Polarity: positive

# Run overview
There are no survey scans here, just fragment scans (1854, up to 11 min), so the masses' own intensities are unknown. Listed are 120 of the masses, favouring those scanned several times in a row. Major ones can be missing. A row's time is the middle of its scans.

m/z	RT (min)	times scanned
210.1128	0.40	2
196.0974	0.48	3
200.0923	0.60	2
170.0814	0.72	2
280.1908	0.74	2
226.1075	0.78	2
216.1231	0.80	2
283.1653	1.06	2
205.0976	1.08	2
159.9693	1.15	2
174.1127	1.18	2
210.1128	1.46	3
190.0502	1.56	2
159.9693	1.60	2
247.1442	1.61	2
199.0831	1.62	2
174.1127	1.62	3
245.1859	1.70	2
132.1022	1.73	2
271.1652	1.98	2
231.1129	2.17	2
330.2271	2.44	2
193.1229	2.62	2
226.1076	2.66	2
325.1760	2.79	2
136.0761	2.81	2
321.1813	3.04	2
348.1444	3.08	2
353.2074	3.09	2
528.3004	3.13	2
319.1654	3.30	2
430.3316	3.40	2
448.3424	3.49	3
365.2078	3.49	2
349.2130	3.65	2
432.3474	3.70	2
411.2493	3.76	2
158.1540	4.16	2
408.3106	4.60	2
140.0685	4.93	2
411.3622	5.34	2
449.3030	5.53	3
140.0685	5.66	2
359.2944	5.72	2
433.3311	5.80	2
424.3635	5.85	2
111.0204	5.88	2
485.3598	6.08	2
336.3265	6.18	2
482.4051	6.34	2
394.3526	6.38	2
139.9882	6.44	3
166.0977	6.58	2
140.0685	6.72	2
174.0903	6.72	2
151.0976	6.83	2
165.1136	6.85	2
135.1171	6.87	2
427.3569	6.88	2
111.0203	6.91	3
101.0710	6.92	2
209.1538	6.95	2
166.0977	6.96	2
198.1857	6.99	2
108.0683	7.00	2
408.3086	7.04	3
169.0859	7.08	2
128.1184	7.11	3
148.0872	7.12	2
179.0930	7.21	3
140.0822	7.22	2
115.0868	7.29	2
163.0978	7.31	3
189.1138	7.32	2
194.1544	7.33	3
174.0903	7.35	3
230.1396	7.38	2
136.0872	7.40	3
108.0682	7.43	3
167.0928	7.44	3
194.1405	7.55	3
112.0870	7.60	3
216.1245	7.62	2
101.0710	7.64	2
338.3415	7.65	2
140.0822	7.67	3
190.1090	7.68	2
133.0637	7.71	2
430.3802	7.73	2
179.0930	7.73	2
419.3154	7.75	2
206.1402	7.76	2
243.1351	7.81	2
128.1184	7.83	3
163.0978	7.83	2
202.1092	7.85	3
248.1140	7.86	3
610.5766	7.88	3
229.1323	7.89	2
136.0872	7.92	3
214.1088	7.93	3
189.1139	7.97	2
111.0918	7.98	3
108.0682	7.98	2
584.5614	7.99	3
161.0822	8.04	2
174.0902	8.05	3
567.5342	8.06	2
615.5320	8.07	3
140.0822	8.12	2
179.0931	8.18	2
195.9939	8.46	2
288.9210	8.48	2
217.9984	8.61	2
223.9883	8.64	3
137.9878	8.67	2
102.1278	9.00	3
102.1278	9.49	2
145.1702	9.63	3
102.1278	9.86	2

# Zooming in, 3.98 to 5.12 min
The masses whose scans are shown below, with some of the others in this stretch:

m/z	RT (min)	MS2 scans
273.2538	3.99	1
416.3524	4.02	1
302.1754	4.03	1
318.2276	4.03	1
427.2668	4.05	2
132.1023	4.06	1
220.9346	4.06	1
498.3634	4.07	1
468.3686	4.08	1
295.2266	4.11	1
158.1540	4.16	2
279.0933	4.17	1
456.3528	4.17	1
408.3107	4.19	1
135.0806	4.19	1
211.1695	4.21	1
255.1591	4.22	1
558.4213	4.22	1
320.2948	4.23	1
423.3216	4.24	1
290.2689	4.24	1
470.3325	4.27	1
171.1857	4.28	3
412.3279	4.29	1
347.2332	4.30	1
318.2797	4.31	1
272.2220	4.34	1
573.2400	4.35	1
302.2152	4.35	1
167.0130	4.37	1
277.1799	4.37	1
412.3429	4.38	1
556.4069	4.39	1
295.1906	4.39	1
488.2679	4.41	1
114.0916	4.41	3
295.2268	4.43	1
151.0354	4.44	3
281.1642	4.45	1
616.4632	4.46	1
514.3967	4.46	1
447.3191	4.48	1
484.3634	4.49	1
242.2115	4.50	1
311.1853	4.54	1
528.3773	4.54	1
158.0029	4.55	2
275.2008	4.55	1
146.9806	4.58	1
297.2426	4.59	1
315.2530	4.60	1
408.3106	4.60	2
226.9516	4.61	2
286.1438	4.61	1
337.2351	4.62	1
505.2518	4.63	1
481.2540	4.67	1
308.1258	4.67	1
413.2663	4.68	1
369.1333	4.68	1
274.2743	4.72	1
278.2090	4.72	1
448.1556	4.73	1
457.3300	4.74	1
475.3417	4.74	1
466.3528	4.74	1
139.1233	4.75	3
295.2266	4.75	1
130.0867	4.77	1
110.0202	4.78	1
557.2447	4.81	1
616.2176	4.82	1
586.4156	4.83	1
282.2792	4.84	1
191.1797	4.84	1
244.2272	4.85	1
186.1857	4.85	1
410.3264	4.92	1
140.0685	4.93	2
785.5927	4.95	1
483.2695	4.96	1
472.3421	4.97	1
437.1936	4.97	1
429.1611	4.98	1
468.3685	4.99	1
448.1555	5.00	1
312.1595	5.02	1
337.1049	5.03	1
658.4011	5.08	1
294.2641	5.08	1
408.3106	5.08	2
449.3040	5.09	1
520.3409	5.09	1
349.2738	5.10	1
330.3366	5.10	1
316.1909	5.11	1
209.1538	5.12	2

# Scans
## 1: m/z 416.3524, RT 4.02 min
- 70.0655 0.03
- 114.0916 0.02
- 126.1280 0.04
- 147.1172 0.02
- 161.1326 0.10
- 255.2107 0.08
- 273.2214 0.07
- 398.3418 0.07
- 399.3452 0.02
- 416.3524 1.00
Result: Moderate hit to Tomatidine, CC1CCC2(NC1)OC1CC3C4CCC5CC(O)CCC5(C)C4CCC3(C)C1C2C; C27H45NO2 as [M+H]+. The formula is firmer than the structure. Belongs to Lipids and lipid-like molecules / Steroids and steroid derivatives.
Peak assignments: 70.0655 C4H8N+; 114.0916 C6H12NO+; 126.1280 C8H16N+; 147.1172 C11H15+; 161.1326 C12H17+; 255.2107 C19H27+ (loss of C8H19NO2); 273.2214 C19H29O+ (loss of C8H17NO); 398.3418 C27H44NO+ (loss of H2O); 416.3524 C27H46NO2+ precursor

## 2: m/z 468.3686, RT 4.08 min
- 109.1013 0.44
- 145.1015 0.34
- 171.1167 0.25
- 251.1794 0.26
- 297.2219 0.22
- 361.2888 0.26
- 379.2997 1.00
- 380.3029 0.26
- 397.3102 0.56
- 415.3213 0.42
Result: Likely formula C27H46O5 ([M+NH4]+, ion C27H50NO5+). Likely class: Steroids and steroid derivatives.
Peak assignments: 109.1013 C8H13+; 145.1015 C11H13+; 171.1167 C13H15+; 251.1794 C19H23+; 379.2997 C27H39O+; 397.3102 C27H41O2+; 415.3213 C27H43O3+ (loss of 2 H2O + NH3)

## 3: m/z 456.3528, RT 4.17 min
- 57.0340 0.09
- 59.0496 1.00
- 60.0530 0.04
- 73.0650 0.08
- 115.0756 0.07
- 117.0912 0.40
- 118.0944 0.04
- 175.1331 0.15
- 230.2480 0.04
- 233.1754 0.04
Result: Likely formula C22H46O8 ([M+NH4]+, ion C22H50NO8+). Likely class: Organooxygen compounds.
Peak assignments: 57.0340 C3H5O+; 59.0496 C3H7O+; 73.0650 C4H9O+; 115.0756 C6H11O2+; 117.0912 C6H13O2+; 175.1331 C9H19O3+; 230.2480 C14H32NO+

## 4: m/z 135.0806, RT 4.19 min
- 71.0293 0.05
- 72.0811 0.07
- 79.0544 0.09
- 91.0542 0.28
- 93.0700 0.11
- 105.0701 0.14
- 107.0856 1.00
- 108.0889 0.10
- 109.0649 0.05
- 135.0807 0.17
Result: Likely formula C9H10O ([M+H]+, ion C9H11O+). Likely class: Benzene and substituted derivatives.
Structure candidates for C9H10O [M+H]+, most likely first: 0.15 3,4-Dimethylbenzaldehyde, Cc1ccc(C=O)cc1C; 0.07 2,4-Dimethylbenzaldehyde, Cc1ccc(C=O)c(C)c1; 0.04 3,5-Dimethylbenzaldehyde, Cc1cc(C)cc(C=O)c1; 0.74 other
Peak assignments: 79.0544 C6H7+ (loss of C3H4O); 91.0542 C7H7+ (loss of C2H4O); 93.0700 C7H9+ (loss of C2H2O); 105.0701 C8H9+ (loss of CH2O); 107.0856 C8H11+ (loss of CO); 109.0649 C7H9O+ (loss of C2H2); 135.0807 C9H11O+ precursor

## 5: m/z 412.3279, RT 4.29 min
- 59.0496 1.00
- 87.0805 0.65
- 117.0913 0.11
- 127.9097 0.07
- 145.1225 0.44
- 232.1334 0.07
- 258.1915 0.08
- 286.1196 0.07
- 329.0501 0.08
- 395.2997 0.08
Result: Small ions: 145.1225 C8H17O2+, 117.0913 C6H13O2+, 87.0805 C5H11O+, 59.0496 C3H7O+.

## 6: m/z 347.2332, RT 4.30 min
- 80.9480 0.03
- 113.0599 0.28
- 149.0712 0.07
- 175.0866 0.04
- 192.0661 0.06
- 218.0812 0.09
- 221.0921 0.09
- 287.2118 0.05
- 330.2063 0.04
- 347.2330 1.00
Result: Likely formula C20H30N2O3 ([M+H]+, ion C20H31N2O3+).
Peak assignments: 113.0599 C6H9O2+; 149.0712 C8H9N2O+ (loss of C12H22O2); 175.0866 C10H11N2O+ (loss of C10H20O2); 192.0661 C10H10NO3+ (loss of C10H21N); 218.0812 C12H12NO3+ (loss of C8H19N); 221.0921 C11H13N2O3+ (loss of C9H18); 287.2118 C18H27N2O+ (loss of C2H4O2); 330.2063 C20H28NO3+ (loss of NH3); 347.2330 C20H31N2O3+ precursor

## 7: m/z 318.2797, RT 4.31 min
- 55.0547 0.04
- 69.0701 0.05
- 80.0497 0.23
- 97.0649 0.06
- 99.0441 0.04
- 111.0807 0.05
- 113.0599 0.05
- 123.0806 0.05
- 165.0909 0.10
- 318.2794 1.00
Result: Ion formula C21H36NO+; adduct and structure open.
Structure candidates for C21H36NO [M]+, most likely first: 0.06 16-pyridin-1-ium-1-ylhexadecanal, O=CCCCCCCCCCCCCCCC[n+]1ccccc1; 0.05 CC(=O)CCCCCCCCCCCCCC[n+]1ccccc1 (in silico); 0.89 other
Peak assignments: 55.0547 C4H7+; 69.0701 C5H9+; 80.0497 C5H6N+; 97.0649 C6H9O+; 111.0807 C7H11O+; 123.0806 C8H11O+ (loss of C13H25N); 318.2794 C21H36NO+ precursor

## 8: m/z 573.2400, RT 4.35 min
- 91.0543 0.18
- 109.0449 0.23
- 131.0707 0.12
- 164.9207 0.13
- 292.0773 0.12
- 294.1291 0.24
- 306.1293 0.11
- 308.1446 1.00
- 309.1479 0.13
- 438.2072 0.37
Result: Likely formula C33H33FN2O6 ([M+H]+, ion C33H34FN2O6+).
Peak assignments: 91.0543 C7H7+; 109.0449 C7H6F+; 131.0707 C6H11O3+; 292.0773 C18H11FNO2+; 306.1293 C20H17FNO+

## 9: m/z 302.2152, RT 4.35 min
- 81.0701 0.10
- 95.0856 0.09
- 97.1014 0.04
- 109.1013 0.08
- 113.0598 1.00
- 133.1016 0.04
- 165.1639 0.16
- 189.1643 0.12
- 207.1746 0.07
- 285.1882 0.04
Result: Tentative composition C16H32NO2S+. The call may need more than this one scan.
Peak assignments: 81.0701 C6H9+; 95.0856 C7H11+; 109.1013 C8H13+ (loss of C8H19NO2S); 113.0598 C6H9O2+ (loss of C10H23NS); 165.1639 C12H21+ (loss of C4H11NO2S); 189.1643 C14H21+; 207.1746 C14H23O+

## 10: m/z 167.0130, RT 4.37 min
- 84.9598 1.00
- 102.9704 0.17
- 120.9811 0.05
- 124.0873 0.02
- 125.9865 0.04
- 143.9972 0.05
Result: Reads as inorganic or metal-containing ion.

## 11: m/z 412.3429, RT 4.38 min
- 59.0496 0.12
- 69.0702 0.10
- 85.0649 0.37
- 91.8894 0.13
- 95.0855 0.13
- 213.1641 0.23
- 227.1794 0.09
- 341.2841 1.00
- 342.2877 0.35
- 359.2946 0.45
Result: Likely 5beta-Cholane-3alpha,7alpha,12alpha,24-tetrol, CC(CCCO)C1CCC2C3C(O)CC4CC(O)CCC4(C)C3CC(O)C12C or a close isomer (C24H42O4, [M+NH4]+). Likely class: Steroids and steroid derivatives.
Structure candidates for C24H42O4 [M+NH4]+, most likely first: 0.42 5beta-Cholane-3alpha,7alpha,12alpha,24-tetrol, CC(CCCO)C1CCC2C3C(O)CC4CC(O)CCC4(C)C3CC(O)C12C; 0.04 CCCC(C)C1CCC2C3C(O)CC4CC(O)C(O)CC4(C)C3CC(O)C12C; 0.04 CCCC(C)C1CCC2C3C(O)CC4CC(O)CC(O)C4(C)C3CC(O)C12C; 0.50 other
Peak assignments: 59.0496 C3H7O+; 69.0702 C5H9+; 85.0649 C5H9O+; 95.0855 C7H11+; 213.1641 C16H21+; 341.2841 C24H37O+; 359.2946 C24H39O2+ (loss of 2 H2O + NH3)

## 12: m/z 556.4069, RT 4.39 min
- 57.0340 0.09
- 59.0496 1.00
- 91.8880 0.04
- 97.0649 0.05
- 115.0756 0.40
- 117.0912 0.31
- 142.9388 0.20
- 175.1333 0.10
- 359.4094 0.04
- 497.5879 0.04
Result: Likely formula C27H54O10 ([M+NH4]+, ion C27H58NO10+). Likely class: Organooxygen compounds.
Structure candidates for C27H54O10 [M+NH4]+, most likely first: 0.11 CC(O)COC(C)COC(C)COC(C)COC(C)COC(C)COC(C)COC(C)COCC1CO1 (in silico); 0.03 CC(CO)OCC(C)OCC(C)OCC(C)OCC(C)OCC(C)OCC(C)OCC(C)OCC1CO1 (in silico); 0.86 other
Peak assignments: 57.0340 C3H5O+; 59.0496 C3H7O+; 97.0649 C6H9O+; 115.0756 C6H11O2+; 117.0912 C6H13O2+; 175.1333 C9H19O3+

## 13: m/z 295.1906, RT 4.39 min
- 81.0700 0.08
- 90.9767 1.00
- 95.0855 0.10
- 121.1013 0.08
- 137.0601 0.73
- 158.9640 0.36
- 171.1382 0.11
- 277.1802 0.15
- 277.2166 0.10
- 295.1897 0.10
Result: Ion formula C17H27O4+; adduct and structure open. Some main peaks are unassigned, so the spectrum may be mixed.

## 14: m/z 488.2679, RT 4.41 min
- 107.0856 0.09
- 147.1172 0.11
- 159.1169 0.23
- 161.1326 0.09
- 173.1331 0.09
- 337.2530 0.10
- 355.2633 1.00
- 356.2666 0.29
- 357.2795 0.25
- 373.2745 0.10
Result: Tentative composition C24H42NO7S+. This scan alone may not settle the call.

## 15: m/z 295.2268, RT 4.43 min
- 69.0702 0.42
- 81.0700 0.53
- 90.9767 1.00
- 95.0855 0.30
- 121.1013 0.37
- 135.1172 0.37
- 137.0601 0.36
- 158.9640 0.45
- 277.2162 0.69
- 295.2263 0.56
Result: Likely formula C18H30O3 ([M+H]+, ion C18H31O3+).
Peak assignments: 69.0702 C5H9+; 81.0700 C6H9+; 95.0855 C7H11+; 121.1013 C9H13+ (loss of C9H18O3); 135.1172 C10H15+ (loss of C8H16O3); 137.0601 C8H9O2+ (loss of C10H22O); 277.2162 C18H29O2+ (loss of H2O); 295.2263 C18H31O3+ precursor

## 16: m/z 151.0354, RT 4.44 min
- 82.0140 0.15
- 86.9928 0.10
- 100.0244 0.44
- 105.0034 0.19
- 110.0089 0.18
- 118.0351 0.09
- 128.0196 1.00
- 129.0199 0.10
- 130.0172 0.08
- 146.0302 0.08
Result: Reads as magnesium adduct ion (MgC5H7N2O2+).

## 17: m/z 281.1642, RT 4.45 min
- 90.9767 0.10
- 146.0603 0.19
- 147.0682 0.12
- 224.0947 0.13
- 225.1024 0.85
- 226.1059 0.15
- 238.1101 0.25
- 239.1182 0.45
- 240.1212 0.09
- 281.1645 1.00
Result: Tentative composition C18H21N2O+.
Peak assignments: 146.0603 C9H8NO+ (loss of C9H13N); 147.0682 C9H9NO+•; 224.0947 C14H12N2O+•; 225.1024 C14H13N2O+ (loss of C4H8); 238.1101 C15H14N2O+•; 239.1182 C15H15N2O+ (loss of C3H6); 281.1645 C18H21N2O+ precursor

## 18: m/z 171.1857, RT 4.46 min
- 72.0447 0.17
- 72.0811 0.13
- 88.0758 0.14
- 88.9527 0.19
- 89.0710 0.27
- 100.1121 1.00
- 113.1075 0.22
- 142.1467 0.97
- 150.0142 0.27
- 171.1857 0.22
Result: Likely formula C10H22N2 ([M+H]+, ion C10H23N2+).
Peak assignments: 72.0811 C4H10N+ (loss of C6H13N); 100.1121 C6H14N+ (loss of C4H9N); 113.1075 C6H13N2+ (loss of C4H10); 171.1857 C10H23N2+ precursor

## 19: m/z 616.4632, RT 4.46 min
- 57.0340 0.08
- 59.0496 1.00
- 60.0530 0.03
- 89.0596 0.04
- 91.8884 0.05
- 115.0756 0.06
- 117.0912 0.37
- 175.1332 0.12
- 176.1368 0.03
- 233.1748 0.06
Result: Likely PPG (10), CC(O)COC(C)COC(C)COC(C)COC(C)COC(C)COC(C)COC(C)COC(C)COC(C)CO (C30H62O11, [M+NH4]+). Likely class: Organooxygen compounds.
Structure candidates for C30H62O11 [M+NH4]+, most likely first: 0.81 PPG (10), CC(O)COC(C)COC(C)COC(C)COC(C)COC(C)COC(C)COC(C)COC(C)COC(C)CO; 0.06 CC(O)COC(C)COC(C)COC(C)COC(C)COCC(C)OCC(C)OCC(C)OCC(C)OCC(C)O; 0.13 other
Peak assignments: 57.0340 C3H5O+; 59.0496 C3H7O+; 115.0756 C6H11O2+; 117.0912 C6H13O2+; 175.1332 C9H19O3+; 233.1748 C12H25O4+

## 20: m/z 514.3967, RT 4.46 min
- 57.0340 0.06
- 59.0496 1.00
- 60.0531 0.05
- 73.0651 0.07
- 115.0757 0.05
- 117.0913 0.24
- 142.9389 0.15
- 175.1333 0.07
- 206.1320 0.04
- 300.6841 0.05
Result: Likely formula C25H52O9 ([M+NH4]+, ion C25H56NO9+). Likely class: Organooxygen compounds.
Structure candidates for C25H52O9 [M+NH4]+, most likely first: 0.16 COC(C)COC(C)COC(C)COC(C)COC(C)COC(C)COC(C)COC(C)CO; 0.09 COCC(C)OCC(C)OCC(C)OCC(C)OCC(C)OCC(C)OCC(C)OCC(C)O; 0.75 other
Peak assignments: 57.0340 C3H5O+; 59.0496 C3H7O+; 73.0651 C4H9O+; 115.0757 C6H11O2+; 117.0913 C6H13O2+; 175.1333 C9H19O3+

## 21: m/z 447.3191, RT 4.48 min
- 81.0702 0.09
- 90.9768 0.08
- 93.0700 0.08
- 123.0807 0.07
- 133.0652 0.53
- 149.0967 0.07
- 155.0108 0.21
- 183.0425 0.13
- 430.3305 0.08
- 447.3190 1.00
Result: Tentative composition C24H44N2NaO4+. Another ion of the same compound would help confirm this.
Peak assignments: 81.0702 C6H9+; 93.0700 C7H9+; 123.0807 C8H11O+; 133.0652 C9H9O+; 149.0967 C10H13O+; 447.3190 C24H44N2NaO4+ precursor

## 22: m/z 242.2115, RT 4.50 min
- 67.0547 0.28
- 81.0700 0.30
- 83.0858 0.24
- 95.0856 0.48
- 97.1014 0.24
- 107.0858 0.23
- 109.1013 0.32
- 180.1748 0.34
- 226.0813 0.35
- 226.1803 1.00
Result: Ion formula C14H28NO2+; adduct and structure open.
Peak assignments: 67.0547 C5H7+ (loss of C9H21NO2); 81.0700 C6H9+ (loss of C8H19NO2); 83.0858 C6H11+ (loss of C8H17NO2); 95.0856 C7H11+ (loss of C7H17NO2); 97.1014 C7H13+ (loss of C7H15NO2); 107.0858 C8H11+; 109.1013 C8H13+ (loss of C6H15NO2); 180.1748 C12H22N+ (loss of C2H6O2); 226.1803 C13H24NO2+ (loss of CH4)

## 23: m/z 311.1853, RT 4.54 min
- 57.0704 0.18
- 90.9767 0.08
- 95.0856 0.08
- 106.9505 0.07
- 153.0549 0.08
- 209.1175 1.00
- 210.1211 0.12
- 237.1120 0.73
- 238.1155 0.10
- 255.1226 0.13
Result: Likely formula C17H26O5 ([M+H]+, ion C17H27O5+).
Peak assignments: 57.0704 C4H9+; 95.0856 C7H11+; 153.0549 C8H9O3+ (loss of C9H18O2); 209.1175 C12H17O3+ (loss of C5H10O2); 237.1120 C13H17O4+ (loss of C4H10O); 255.1226 C13H19O5+ (loss of C4H8)

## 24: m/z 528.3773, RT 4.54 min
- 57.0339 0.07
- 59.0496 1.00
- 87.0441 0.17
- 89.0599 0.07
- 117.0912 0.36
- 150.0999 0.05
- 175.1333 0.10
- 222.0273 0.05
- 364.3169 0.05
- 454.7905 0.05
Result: Small ions: 117.0912 C6H13O2+, 89.0599 C4H9O2+, 87.0441 C4H7O2+, 59.0496 C3H7O+, 57.0339 C3H5O+.

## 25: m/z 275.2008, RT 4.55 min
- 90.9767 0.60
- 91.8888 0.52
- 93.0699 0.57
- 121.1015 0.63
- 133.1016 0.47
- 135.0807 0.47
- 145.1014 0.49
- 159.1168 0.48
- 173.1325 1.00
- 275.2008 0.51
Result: Likely formula C18H26O2 ([M+H]+, ion C18H27O2+).
Structure candidates for C18H26O2 [M+H]+, most likely first: 0.16 CC(=O)CCC=C(C)C=CC1C(C)=CC(=O)CC1(C)C; 0.05 CC(=O)C=CC=C(C)C=CC1=C(C)C(O)CCC1(C)C; 0.79 other
Peak assignments: 93.0699 C7H9+ (loss of C11H18O2); 121.1015 C9H13+ (loss of C9H14O2); 133.1016 C10H13+ (loss of C8H14O2); 135.0807 C9H11O+ (loss of C9H16O); 145.1014 C11H13+ (loss of C7H14O2); 159.1168 C12H15+ (loss of C6H12O2); 173.1325 C13H17+ (loss of C5H10O2); 275.2008 C18H27O2+ precursor

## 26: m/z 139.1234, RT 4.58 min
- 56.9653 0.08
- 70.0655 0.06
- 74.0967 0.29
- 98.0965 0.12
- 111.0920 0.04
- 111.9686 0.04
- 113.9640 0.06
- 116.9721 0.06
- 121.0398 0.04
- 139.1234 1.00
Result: Tentative composition C8H15N2+. The call may need more than this one scan.
Peak assignments: 70.0655 C4H8N+ (loss of C4H7N); 74.0967 C4H12N+ (loss of C4H3N); 98.0965 C6H12N+ (loss of C2H3N); 111.0920 C6H11N2+ (loss of C2H4); 139.1234 C8H15N2+ precursor

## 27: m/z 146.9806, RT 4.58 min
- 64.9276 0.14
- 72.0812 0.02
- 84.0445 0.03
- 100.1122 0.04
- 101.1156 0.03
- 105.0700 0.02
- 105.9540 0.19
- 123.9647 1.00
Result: Reads as inorganic or metal-containing ion.

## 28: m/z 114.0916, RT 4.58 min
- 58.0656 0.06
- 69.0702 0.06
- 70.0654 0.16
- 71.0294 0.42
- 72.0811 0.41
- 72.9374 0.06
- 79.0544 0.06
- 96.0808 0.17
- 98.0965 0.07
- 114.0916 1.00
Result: Likely formula C6H11NO ([M+H]+, ion C6H12NO+).
Structure candidates for C6H11NO [M+H]+, most likely first: 0.08 3-iminohexan-2-one, CCCC(=N)C(C)=O; 0.05 2-Acetylpyrrolidine, CC(=O)C1CCCN1; 0.03 5-iminohexan-2-one, CC(=N)CCC(C)=O; 0.84 other
Peak assignments: 58.0656 C3H8N+ (loss of C3H4O); 69.0702 C5H9+ (loss of CH3NO); 70.0654 C4H8N+ (loss of C2H4O); 72.0811 C4H10N+ (loss of C2H2O); 79.0544 C6H7+ (loss of H2O + NH3); 96.0808 C6H10N+ (loss of H2O); 114.0916 C6H12NO+ precursor

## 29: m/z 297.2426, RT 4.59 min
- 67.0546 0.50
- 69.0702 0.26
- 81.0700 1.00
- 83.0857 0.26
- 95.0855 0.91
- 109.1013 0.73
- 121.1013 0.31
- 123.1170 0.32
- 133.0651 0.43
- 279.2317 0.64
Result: Tentatively the lipid FA 18:1;O2 (C18H34O4, [M+H-H2O]+).
Peak assignments: 67.0546 C5H7+; 69.0702 C5H9+; 81.0700 C6H9+; 83.0857 C6H11+; 95.0855 C7H11+; 109.1013 C8H13+ (loss of C10H20O3); 121.1013 C9H13+ (loss of C9H20O3); 123.1170 C9H15+ (loss of C9H18O3); 133.0651 C9H9O+; 279.2317 C18H31O2+ (loss of H2O)

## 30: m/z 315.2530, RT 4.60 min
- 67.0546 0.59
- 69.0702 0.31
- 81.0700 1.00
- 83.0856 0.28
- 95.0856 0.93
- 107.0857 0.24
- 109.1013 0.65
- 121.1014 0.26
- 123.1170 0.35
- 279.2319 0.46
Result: Elutes with scan 29, and the two masses fit one molecule, C18H34O4, as [M+H-H2O]+ there and [M+H]+ here. The ion is then C18H35O4+.
Structure candidates for C18H34O4 [M+H]+, most likely first: 0.10 18-hydroxy-(9,10)-epoxy-octadecanoate, O=C(O)CCCCCCCC1OC1CCCCCCCCO; 0.90 other
Peak assignments: 67.0546 C5H7+; 69.0702 C5H9+; 81.0700 C6H9+; 83.0856 C6H11+; 95.0856 C7H11+; 107.0857 C8H11+; 109.1013 C8H13+; 121.1014 C9H13+; 123.1170 C9H15+ (loss of C9H20O4); 279.2319 C18H31O2+ (loss of 2 H2O)

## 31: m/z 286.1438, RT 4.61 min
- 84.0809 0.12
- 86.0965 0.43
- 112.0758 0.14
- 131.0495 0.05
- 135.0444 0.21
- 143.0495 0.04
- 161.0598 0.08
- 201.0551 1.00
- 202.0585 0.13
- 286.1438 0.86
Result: Piperine, C17H19NO3, [M+H]+, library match (level 2). SMILES O=C(C=CC=Cc1ccc2c(c1)OCO2)N1CCCCC1. (Alkaloids and derivatives).
Peak assignments: 84.0809 C5H10N+ tetrahydropyridinium (piperidine type); 86.0965 C5H12N+ (*N1CCCCC1); 112.0758 C6H10NO+ (*C(=O)N1CCCCC1); 135.0444 C8H7O2+ (loss of C9H13NO); 143.0495 C10H7O+ (loss of C7H13NO2); 201.0551 C12H9O3+ (*C(=O)C=CC=Cc1ccc2c(c1)OCO2); 286.1438 C17H20NO3+ precursor

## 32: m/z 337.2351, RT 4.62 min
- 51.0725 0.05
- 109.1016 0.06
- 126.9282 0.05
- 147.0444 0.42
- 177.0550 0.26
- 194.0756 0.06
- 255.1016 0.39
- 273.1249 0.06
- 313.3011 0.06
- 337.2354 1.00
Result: Tentative composition C18H34NaO4+.

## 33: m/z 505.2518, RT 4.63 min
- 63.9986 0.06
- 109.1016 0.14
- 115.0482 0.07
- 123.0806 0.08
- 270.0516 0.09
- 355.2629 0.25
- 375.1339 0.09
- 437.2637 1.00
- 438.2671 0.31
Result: Small ions: 123.0806 C8H11O+, 109.1016 C8H13+.

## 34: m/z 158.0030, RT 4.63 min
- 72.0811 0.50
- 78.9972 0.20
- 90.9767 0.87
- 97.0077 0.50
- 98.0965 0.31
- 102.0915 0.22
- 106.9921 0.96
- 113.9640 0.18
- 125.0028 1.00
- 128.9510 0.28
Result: No confident match or formula.

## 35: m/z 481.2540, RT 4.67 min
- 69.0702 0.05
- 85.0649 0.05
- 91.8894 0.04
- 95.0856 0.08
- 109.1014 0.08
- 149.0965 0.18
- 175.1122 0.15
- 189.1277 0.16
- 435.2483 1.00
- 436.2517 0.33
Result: Mass differences fit CH2O2 to 435.2483. Small ions: 149.0965 C10H13O+, 109.1014 C8H13+, 95.0856 C7H11+, 85.0649 C5H9O+, 69.0702 C5H9+.

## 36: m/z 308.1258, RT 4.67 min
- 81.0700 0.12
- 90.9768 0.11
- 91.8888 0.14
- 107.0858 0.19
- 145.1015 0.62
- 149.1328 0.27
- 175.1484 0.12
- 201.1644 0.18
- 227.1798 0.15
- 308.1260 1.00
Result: Comes out with scan 31, and together they fit one molecule, C17H19NO3, as [M+H]+ there and [M+Na]+ here. Likely Piperine, O=C(C=CC=Cc1ccc2c(c1)OCO2)N1CCCCC1 (C17H19NO3, [M+Na]+). Likely class: Benzodioxoles. Another ion of the same compound would help confirm this.
Peak assignments: 81.0700 C6H9+; 107.0858 C8H11+; 145.1015 C11H13+ (loss of C6H6NNaO3); 149.1328 C11H17+ (loss of C6H2NNaO3); 308.1260 C17H19NNaO3+ precursor

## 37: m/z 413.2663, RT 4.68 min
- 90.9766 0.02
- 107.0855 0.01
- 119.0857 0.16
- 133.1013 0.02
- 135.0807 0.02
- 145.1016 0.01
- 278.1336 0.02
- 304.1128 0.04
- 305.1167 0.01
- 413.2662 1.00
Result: Likely formula C24H38O4 ([M+Na]+, ion C24H38NaO4+). Likely class: Steroids and steroid derivatives. This scan alone may not settle the call.
Structure candidates for C24H38O4 [M+Na]+, most likely first: 0.46 Apocholic acid, CC(CCC(=O)O)C1CCC2=C3CCC4CC(O)CCC4(C)C3CC(O)C21C; 0.12 7alpha-hydroxy-3-oxo-5beta-cholan-24-oate, CC(CCC(=O)O)C1CCC2C3C(O)CC4CC(=O)CCC4(C)C3CCC12C; 0.11 CC(CCC(=O)O)C1CCC2C3CC(=O)C4CC(O)CCC4(C)C3CCC12C; 0.03 COC(=O)CC(C)C1CCC2C3C(O)CC4CC(=O)CCC4(C)C3CCC12C; 0.28 other
Peak assignments: 107.0855 C8H11+; 119.0857 C9H11+; 133.1013 C10H13+; 135.0807 C9H11O+; 145.1016 C11H13+; 413.2662 C24H38NaO4+ precursor

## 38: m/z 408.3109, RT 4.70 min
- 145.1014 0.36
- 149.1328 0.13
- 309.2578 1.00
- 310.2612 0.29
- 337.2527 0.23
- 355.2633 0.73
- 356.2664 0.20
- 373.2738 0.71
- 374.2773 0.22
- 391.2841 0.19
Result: Elutes with scan 37, and the two masses fit one molecule, C24H38O4, as [M+Na]+ there and [M+NH4]+ here. C24H38O4, [M+NH4]+: 12-Ketolithocholic acid or an isomer (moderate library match). CC(CCC(=O)O)C1CCC2C3CCC4CC(O)CCC4(C)C3CC(=O)C12C. Belongs to Lipids and lipid-like molecules > Steroids and steroid derivatives.
Peak assignments: 145.1014 C11H13+; 149.1328 C11H17+; 309.2578 C23H33+; 337.2527 C24H33O+; 355.2633 C24H35O2+ (loss of 2 H2O + NH3); 373.2738 C24H37O3+ (loss of H2O + NH3); 391.2841 C24H39O4+ (loss of NH3)

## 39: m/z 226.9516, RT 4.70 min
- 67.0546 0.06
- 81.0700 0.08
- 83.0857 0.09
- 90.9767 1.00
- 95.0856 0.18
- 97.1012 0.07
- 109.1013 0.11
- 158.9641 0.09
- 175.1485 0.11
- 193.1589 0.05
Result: Reads as salt cluster ion.

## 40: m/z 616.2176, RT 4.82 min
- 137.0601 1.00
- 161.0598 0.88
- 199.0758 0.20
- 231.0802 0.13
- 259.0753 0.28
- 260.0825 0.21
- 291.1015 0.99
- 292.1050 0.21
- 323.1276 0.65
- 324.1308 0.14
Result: Likely Quiquesetinerviusin a, COc1cc(C2Oc3c(OC)cc(C=CCOC(=O)c4ccc(O)cc4)cc3C2COC(=O)c2ccc(O)cc2)ccc1O (C34H30O10, [M+NH4]+).
Structure candidates for C34H30O10 [M+NH4]+, most likely first: 0.74 Quiquesetinerviusin a, COc1cc(C2Oc3c(OC)cc(C=CCOC(=O)c4ccc(O)cc4)cc3C2COC(=O)c2ccc(O)cc2)ccc1O; 0.26 other
Peak assignments: 137.0601 C8H9O2+; 161.0598 C10H9O2+; 199.0758 C13H11O2+; 231.0802 C17H11O+; 259.0753 C18H11O2+; 291.1015 C19H15O3+; 323.1276 C20H19O4+

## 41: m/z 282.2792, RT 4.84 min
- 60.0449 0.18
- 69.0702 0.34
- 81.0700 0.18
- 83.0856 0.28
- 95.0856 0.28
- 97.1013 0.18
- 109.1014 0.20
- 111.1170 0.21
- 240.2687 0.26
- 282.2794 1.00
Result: Ion formula C18H36NO+; adduct and structure open.
Structure candidates, most likely first: 0.09 N-[(2S,3R)-3-hydroxyhexadecan-2-yl]acetamide, CCCCCCCCCCCCCC(O)C(C)NC(C)=O as [M+H-H2O]+; 0.07 N-hexadec-1-enylacetamide, CCCCCCCCCCCCCCC=CNC(C)=O as [M+H]+; 0.84 other
Peak assignments: 60.0449 C2H6NO+; 69.0702 C5H9+; 81.0700 C6H9+; 83.0856 C6H11+ (loss of C12H25NO); 95.0856 C7H11+ (loss of C11H25NO); 97.1013 C7H13+ (loss of C11H23NO); 109.1014 C8H13+ (loss of C10H23NO); 111.1170 C8H15+ (loss of C10H21NO); 240.2687 C16H34N+ (loss of C2H2O); 282.2794 C18H36NO+ precursor

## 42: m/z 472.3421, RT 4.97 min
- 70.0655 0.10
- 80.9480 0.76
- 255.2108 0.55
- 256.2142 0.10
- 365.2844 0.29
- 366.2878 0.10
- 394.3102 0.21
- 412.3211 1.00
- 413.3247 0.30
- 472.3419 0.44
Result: Ion formula C29H46NO4+; adduct and structure open. Likely class: Steroids and steroid derivatives.
Peak assignments: 70.0655 C4H8N+; 255.2108 C19H27+; 365.2844 C26H37O+ (loss of C3H9NO3); 394.3102 C27H40NO+ (loss of C2H6O3); 412.3211 C27H42NO2+ (loss of C2H4O2); 472.3419 C29H46NO4+ precursor

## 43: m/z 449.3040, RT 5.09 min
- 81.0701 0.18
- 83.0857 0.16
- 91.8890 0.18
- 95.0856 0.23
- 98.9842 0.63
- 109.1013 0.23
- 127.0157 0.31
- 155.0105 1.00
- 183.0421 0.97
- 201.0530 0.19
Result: Tentatively the lipid LPA O-20:2 (C23H45O6P, [M+H]+).
Peak assignments: 81.0701 C6H9+; 83.0857 C6H11+; 95.0856 C7H11+; 98.9842 H4O4P+; 109.1013 C8H13+; 127.0157 C2H8O4P+; 155.0105 C3H8O5P+; 183.0421 C5H12O5P+; 201.0530 C5H14O6P+

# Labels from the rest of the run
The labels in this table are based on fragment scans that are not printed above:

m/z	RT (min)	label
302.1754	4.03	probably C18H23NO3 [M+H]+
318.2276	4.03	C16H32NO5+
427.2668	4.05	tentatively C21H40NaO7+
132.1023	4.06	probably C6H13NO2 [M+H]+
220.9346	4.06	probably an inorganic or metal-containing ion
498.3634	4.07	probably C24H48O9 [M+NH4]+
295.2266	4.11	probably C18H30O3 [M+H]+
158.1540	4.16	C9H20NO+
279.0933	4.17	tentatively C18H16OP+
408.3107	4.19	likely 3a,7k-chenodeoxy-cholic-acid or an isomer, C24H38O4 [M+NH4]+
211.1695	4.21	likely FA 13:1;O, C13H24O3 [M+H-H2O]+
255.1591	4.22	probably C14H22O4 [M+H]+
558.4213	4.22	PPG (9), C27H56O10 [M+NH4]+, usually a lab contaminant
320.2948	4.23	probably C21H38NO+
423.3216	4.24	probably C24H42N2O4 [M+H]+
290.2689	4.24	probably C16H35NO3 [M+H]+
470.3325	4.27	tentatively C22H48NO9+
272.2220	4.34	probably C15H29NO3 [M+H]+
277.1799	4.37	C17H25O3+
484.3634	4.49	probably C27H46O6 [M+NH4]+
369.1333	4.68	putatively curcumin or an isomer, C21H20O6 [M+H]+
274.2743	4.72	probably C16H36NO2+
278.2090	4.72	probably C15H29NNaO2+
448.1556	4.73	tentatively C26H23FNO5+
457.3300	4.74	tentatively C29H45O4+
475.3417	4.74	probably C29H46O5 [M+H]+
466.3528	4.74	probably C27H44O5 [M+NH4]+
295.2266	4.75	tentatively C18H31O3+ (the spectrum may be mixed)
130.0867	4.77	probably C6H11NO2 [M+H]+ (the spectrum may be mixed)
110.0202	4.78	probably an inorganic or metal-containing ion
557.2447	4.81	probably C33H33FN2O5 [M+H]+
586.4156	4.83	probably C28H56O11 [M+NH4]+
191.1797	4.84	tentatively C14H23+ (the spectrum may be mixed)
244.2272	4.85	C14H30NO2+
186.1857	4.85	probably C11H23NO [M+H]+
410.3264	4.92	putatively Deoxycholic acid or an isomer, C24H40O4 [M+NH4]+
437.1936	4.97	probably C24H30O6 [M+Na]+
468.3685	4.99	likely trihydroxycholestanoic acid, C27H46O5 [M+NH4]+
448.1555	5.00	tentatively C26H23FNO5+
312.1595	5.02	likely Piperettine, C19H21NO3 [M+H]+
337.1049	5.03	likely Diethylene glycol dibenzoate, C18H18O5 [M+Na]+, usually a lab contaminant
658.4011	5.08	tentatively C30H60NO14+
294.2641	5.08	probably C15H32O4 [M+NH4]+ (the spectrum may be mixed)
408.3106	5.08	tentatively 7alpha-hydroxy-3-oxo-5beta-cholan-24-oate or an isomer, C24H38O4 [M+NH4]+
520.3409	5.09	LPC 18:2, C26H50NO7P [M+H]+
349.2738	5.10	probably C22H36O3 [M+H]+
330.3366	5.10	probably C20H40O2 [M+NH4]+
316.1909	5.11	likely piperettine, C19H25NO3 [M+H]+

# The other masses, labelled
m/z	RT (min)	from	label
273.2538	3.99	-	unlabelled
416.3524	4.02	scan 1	tentatively Tomatidine or an isomer, C27H45NO2 [M+H]+
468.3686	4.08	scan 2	probably C27H46O5 [M+NH4]+
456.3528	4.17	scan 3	probably C22H46O8 [M+NH4]+
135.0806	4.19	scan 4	probably C9H10O [M+H]+
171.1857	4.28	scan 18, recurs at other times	probably C10H22N2 [M+H]+ (perhaps background, or a peak's tail)
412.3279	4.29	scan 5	unlabelled
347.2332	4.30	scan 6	probably C20H30N2O3 [M+H]+
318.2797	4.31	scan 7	C21H36NO+
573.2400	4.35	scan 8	probably C33H33FN2O6 [M+H]+
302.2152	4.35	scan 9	tentatively C16H32NO2S+
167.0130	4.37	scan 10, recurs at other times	probably an inorganic or metal-containing ion (perhaps background, or a peak's tail)
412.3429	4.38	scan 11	likely 5beta-Cholane-3alpha,7alpha,12alpha,24-tetrol or an isomer, C24H42O4 [M+NH4]+
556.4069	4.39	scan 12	probably C27H54O10 [M+NH4]+
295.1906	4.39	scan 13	probably C17H27O4+ (the spectrum may be mixed)
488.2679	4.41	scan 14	tentatively C24H42NO7S+
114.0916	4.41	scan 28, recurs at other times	probably C6H11NO [M+H]+ (perhaps background, or a peak's tail)
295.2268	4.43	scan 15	probably C18H30O3 [M+H]+
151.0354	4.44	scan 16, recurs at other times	probably a magnesium adduct ion (perhaps background, or a peak's tail)
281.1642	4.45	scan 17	tentatively C18H21N2O+
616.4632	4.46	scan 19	likely PPG (10), C30H62O11 [M+NH4]+, usually a lab contaminant
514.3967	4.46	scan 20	probably C25H52O9 [M+NH4]+
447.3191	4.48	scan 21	tentatively C24H44N2NaO4+
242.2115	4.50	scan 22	C14H28NO2+
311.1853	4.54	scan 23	probably C17H26O5 [M+H]+
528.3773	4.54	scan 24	unlabelled
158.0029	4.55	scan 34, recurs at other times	unlabelled (perhaps background, or a peak's tail)
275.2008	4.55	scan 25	probably C18H26O2 [M+H]+
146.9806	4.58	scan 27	probably an inorganic or metal-containing ion
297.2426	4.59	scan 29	tentatively FA 18:1;O2, C18H34O4 [M+H-H2O]+
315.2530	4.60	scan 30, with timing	probably [M+H]+ of the molecule that gives 297.2426 (tentatively FA 18:1;O2)
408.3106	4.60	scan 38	tentatively 12-Ketolithocholic acid or an isomer, C24H38O4 [M+NH4]+
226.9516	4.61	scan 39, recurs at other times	probably a salt cluster ion (perhaps background, or a peak's tail)
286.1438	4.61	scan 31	putatively Piperine, C17H19NO3 [M+H]+
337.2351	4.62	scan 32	tentatively C18H34NaO4+
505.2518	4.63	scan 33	unlabelled
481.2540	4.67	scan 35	unlabelled
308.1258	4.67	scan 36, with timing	probably [M+Na]+ of the molecule that gives 286.1438 (putatively Piperine)
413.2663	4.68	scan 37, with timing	probably [M+Na]+ of the molecule that gives 408.3106 (tentatively 12-Ketolithocholic acid or an isomer)
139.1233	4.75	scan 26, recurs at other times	tentatively C8H15N2+ (perhaps background, or a peak's tail)
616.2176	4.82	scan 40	likely Quiquesetinerviusin a, C34H30O10 [M+NH4]+
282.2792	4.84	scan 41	C18H36NO+
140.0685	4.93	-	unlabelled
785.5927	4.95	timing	probably [2M+H]+ of the molecule that gives 410.3264 (putatively Deoxycholic acid or an isomer)
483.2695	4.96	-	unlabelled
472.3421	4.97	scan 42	C29H46NO4+
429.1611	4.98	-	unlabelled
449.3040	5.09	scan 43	tentatively LPA O-20:2, C23H45O6P [M+H]+
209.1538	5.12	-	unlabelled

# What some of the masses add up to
- At 4.59 min, 2 masses probably come from one molecule, tentatively FA 18:1;O2 (C18H34O4): 297.2426 [M+H-H2O]+ and 315.2530 [M+H]+.
- At 4.60 min, 2 masses probably come from one molecule, tentatively 12-Ketolithocholic acid or an isomer (C24H38O4): 408.3106 [M+NH4]+ and 413.2663 [M+Na]+.
- At 4.61 min, 2 masses probably come from one molecule, putatively Piperine (C17H19NO3): 286.1438 [M+H]+ and 308.1258 [M+Na]+.
- At 4.92 min, 2 masses probably come from one molecule, putatively Deoxycholic acid or an isomer (C24H40O4): 410.3264 [M+NH4]+ and 785.5927 [2M+H]+.